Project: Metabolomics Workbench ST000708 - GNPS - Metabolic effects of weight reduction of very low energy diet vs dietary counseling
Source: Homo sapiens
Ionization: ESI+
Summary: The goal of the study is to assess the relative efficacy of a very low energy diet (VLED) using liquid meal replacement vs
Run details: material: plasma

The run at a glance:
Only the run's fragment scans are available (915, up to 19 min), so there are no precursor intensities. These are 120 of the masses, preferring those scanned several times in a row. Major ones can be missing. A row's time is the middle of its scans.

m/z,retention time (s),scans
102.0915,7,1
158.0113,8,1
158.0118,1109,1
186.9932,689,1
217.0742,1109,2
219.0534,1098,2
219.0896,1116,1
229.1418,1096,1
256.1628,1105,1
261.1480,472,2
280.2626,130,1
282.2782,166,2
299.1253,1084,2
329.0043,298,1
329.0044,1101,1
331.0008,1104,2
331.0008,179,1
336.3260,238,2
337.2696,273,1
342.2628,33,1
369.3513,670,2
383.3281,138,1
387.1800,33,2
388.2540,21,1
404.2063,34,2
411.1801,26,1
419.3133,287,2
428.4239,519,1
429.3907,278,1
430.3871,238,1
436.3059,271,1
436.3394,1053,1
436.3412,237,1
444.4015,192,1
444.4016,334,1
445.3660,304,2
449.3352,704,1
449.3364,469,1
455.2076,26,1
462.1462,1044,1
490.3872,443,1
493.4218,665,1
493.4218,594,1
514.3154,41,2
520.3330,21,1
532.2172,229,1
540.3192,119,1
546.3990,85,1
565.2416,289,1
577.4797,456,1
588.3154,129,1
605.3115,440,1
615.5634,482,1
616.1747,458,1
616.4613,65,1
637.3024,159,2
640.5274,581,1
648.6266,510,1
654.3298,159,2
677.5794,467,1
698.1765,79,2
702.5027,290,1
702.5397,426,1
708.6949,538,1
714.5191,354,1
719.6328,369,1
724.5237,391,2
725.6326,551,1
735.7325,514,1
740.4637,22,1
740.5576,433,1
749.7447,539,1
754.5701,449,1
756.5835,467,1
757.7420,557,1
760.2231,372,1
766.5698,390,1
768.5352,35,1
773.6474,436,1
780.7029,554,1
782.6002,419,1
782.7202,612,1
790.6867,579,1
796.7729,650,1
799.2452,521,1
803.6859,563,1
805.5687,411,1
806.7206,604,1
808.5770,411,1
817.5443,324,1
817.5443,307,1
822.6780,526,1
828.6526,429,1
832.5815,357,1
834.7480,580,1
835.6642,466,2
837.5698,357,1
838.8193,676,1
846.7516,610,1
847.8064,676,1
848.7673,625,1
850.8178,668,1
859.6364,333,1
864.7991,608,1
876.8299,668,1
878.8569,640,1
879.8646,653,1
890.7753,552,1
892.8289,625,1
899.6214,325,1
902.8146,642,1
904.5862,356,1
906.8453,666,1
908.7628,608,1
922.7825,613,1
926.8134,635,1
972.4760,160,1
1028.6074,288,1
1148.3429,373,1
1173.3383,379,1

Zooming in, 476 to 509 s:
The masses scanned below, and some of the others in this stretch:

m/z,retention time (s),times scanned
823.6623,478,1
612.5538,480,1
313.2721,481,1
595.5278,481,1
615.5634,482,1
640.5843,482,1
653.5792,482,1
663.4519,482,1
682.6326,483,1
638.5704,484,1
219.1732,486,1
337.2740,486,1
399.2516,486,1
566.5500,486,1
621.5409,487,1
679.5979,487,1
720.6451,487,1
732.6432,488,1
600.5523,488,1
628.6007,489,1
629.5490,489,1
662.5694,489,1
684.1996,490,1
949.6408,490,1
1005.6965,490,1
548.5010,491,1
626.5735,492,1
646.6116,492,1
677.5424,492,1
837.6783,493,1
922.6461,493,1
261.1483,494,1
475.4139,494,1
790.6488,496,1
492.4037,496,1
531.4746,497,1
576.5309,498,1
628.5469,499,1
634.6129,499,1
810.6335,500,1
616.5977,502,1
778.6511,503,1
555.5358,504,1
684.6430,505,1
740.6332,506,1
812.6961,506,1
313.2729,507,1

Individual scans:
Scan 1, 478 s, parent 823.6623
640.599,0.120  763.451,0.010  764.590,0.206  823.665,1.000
Ion C46H93N2NaO6P+, likely [M+Na]+ of C46H93N2O6P; structure open.
Peaks: 764.590 C43H84NNaO6P+ loss of C3H9N; 823.665 precursor

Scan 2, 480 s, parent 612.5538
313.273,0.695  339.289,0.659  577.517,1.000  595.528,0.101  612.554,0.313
Lipid: DG 16:0_18:1 (C37H70O5, [M+NH4]+). Chain lengths come from the fragments; sn-positions and double-bond positions are open.
Peaks: 313.273 C19H37O3+; 339.289 C21H39O3+; 577.517 C37H69O4+ loss of H2O + NH3; 595.528 C37H71O5+ loss of NH3; 612.554 precursor

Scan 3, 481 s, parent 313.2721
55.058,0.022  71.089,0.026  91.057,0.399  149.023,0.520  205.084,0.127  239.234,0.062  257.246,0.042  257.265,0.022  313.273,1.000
Ion formula C19H37O3+; adduct and structure open. A better scan would help confirm this.

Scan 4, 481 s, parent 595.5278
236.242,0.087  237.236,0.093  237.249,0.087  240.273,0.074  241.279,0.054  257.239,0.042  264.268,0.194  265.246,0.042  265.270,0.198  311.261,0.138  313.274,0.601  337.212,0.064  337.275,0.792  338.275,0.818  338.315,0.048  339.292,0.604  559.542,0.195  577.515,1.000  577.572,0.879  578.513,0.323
Appears at about the same time as scan 2, and together they fit one molecule, C37H70O5, as [M+NH4]+ there and [M+H]+ here. The ion is then C37H71O5+.

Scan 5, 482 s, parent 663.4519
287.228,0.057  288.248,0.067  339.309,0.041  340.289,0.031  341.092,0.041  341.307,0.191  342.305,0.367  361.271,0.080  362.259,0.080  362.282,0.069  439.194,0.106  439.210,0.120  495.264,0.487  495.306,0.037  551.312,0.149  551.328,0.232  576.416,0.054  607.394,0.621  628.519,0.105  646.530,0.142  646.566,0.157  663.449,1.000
Ion C42H64O4P+, likely [M+H]+ of C42H63O4P; structure open.

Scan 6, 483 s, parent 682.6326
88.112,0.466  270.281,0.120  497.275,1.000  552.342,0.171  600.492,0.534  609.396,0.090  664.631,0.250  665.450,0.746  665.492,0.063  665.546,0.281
Tentative composition C42H84NO5+.

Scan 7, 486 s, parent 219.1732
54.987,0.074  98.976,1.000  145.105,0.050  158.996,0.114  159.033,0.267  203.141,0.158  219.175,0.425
Tentative composition C15H23O+. This spectrum alone may not be enough to confirm it. Much of the strong signal is not assigned to this ion.

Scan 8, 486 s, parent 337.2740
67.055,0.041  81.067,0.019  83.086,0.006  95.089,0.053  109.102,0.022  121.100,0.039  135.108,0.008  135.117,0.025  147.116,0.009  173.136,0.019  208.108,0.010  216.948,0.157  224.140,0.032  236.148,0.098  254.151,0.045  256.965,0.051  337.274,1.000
Ion formula C21H37O3+; adduct and structure open. Possibly formed in the source.

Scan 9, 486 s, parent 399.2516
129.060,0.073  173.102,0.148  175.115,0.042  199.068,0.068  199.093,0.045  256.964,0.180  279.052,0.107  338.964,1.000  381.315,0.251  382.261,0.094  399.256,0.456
Tentative composition C18H40O7P+. Much of the strong signal is not assigned to this ion.

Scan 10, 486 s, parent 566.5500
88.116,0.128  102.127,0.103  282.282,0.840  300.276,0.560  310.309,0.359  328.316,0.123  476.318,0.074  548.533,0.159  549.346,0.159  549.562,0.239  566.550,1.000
Ion formula C36H72NO3+; adduct and structure open. A better scan would help confirm this.

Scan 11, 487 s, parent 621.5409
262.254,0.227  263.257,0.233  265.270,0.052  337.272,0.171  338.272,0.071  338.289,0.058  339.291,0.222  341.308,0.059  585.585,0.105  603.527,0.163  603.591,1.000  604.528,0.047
Tentative composition C39H73O5+. Much of the strong signal is not assigned to this ion.

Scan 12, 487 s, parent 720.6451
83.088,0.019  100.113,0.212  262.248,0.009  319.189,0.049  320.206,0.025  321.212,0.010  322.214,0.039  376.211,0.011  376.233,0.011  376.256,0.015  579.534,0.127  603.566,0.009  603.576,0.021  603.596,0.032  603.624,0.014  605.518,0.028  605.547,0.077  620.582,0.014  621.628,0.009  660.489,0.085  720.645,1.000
Tentative composition C45H86NO5+. A better scan would help confirm this.

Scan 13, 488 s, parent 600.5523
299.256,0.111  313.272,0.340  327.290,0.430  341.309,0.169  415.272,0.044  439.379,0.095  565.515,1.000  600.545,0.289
The fragments point to diacylglycerol: DG 16:0_17:0, C36H70O5, [M+NH4]+. Branching and the place of the chain on the backbone are not determined.
Peaks: 299.256 C18H35O3+; 313.272 C19H37O3+; 327.290 C20H39O3+

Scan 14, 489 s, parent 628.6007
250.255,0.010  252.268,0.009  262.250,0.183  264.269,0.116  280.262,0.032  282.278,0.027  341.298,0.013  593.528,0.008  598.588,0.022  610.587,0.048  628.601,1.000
Ion formula C42H78NO2+; adduct and structure open. A better scan would help confirm this.

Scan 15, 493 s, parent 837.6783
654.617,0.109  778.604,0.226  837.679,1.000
Likely the lipid SM 42:1;O2 (C47H95N2O6P, [M+Na]+).
Peaks: 778.604 C44H86NNaO6P+ loss of C3H9N; 837.679 precursor

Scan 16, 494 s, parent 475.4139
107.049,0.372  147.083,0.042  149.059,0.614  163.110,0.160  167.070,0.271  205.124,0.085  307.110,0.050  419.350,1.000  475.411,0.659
[M+H]+ of C31H54O3; a weak lead is octadecyl 3-(3-tert-butyl-4-hydroxyphenyl)propanoate, CCCCCCCCCCCCCCCCCCOC(=O)CCc1ccc(O)c(C(C)(C)C)c1 or something close to it.
Peaks: 107.049 C7H7O+; 149.059 C9H9O2+; 167.070 C9H11O3+; 419.350 C27H47O3+ loss of C4H8; 475.411 precursor

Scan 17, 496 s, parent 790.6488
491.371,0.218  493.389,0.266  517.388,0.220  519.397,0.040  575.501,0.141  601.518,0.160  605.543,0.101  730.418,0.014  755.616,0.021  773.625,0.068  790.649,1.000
Tentative composition C48H88NO7+.
Peaks: 491.371 C30H51O5+; 493.389 C30H53O5+; 517.388 C32H53O5+; 575.501 C37H67O4+; 601.518 C39H69O4+; 755.616 C48H83O6+ loss of H2O + NH3; 773.625 C48H85O7+ loss of NH3; 790.649 precursor

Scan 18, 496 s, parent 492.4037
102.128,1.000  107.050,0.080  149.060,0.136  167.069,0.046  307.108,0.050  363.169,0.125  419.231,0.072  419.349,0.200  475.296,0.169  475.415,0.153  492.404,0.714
Candidate ion formulas, none certain: C30H54NO4+ 0.52. The first would be C30H53NO4 as [M+H]+. Assuming C30H54NO4+: fragment formulas: 419.349 C27H47O3+, 149.060 C9H9O2+, 107.050 C7H7O+, 102.128 C6H16N+. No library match.

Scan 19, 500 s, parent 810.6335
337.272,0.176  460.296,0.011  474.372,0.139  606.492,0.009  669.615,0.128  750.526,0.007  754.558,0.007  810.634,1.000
Tentatively the lipid PE O-42:4 (C47H88NO7P, [M+H]+).
Peaks: 337.272 C21H37O3+; 474.372 C26H53NO4P+; 669.615 C45H81O3+; 810.634 precursor

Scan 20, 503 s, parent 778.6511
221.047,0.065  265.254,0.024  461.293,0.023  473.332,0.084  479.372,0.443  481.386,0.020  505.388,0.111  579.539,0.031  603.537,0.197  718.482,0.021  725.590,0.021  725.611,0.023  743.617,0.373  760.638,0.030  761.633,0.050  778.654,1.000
Tentative composition C47H88NO7+.
Peaks: 479.372 C29H51O5+; 481.386 C29H53O5+; 505.388 C31H53O5+; 725.611 C47H81O5+ loss of 2 H2O + NH3; 743.617 C47H83O6+ loss of H2O + NH3; 778.654 precursor

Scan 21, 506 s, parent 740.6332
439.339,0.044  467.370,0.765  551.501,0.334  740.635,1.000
Tentative composition C44H86NO7+.
Peaks: 439.339 C26H47O5+; 467.370 C28H51O5+; 551.501 C35H67O4+; 740.635 precursor

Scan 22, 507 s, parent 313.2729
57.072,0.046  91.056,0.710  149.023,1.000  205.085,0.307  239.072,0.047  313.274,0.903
Ion formula C19H37O3+; adduct and structure open. A better scan would help confirm this.

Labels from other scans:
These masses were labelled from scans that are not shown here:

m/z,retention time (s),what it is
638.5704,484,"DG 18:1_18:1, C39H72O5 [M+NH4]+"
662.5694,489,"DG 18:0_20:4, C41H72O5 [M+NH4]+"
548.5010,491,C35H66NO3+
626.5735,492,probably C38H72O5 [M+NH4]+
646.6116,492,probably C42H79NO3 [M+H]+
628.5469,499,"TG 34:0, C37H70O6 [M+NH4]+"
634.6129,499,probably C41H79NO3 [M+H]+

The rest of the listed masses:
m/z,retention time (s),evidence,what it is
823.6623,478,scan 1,probably C46H93N2O6P [M+Na]+
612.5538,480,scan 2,"DG 16:0_18:1, C37H70O5 [M+NH4]+"
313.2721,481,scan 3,probably C19H37O3+
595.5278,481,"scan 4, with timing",probably [M+H]+ of the molecule that gives 612.5538 (DG 16:0_18:1)
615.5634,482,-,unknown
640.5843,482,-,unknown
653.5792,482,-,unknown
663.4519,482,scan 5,probably C42H63O4P [M+H]+
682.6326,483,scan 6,tentatively C42H84NO5+
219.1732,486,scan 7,tentatively C15H23O+ (the spectrum may be mixed)
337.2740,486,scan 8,probably C21H37O3+
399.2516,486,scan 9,tentatively C18H40O7P+ (the spectrum may be mixed)
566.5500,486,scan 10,probably C36H72NO3+
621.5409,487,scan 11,tentatively C39H73O5+ (the spectrum may be mixed)
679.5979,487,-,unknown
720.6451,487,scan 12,tentatively C45H86NO5+
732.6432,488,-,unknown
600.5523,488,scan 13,"DG 16:0_17:0, C36H70O5 [M+NH4]+"
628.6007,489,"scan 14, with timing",probably [M+H-H2O]+ of the molecule that gives 646.6116 (C42H79NO3)
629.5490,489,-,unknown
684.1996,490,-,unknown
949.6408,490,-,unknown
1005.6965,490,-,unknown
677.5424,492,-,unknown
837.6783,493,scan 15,"likely SM 42:1;O2, C47H95N2O6P [M+Na]+"
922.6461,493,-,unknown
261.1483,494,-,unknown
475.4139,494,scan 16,"tentatively octadecyl 3-(3-tert-butyl-4-hydroxyphenyl)propanoate or an isomer, C31H54O3 [M+H]+, usually a lab contaminant"
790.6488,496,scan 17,tentatively C48H88NO7+
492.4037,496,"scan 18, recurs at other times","unknown (perhaps background, or a peak's tail)"
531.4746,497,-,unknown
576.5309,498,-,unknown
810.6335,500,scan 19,"tentatively PE O-42:4, C47H88NO7P [M+H]+"
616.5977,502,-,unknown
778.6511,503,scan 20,tentatively C47H88NO7+
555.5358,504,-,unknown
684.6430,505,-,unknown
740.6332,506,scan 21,tentatively C44H86NO7+
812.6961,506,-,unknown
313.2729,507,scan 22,probably C19H37O3+

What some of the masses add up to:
- At 480 s, 2 masses probably come from one molecule, DG 16:0_18:1 (C37H70O5): 612.5538 [M+NH4]+ and 595.5278 [M+H]+.
- At 492 s, 2 masses probably come from one molecule, C42H79NO3: 646.6116 [M+H]+ and 628.6007 [M+H-H2O]+.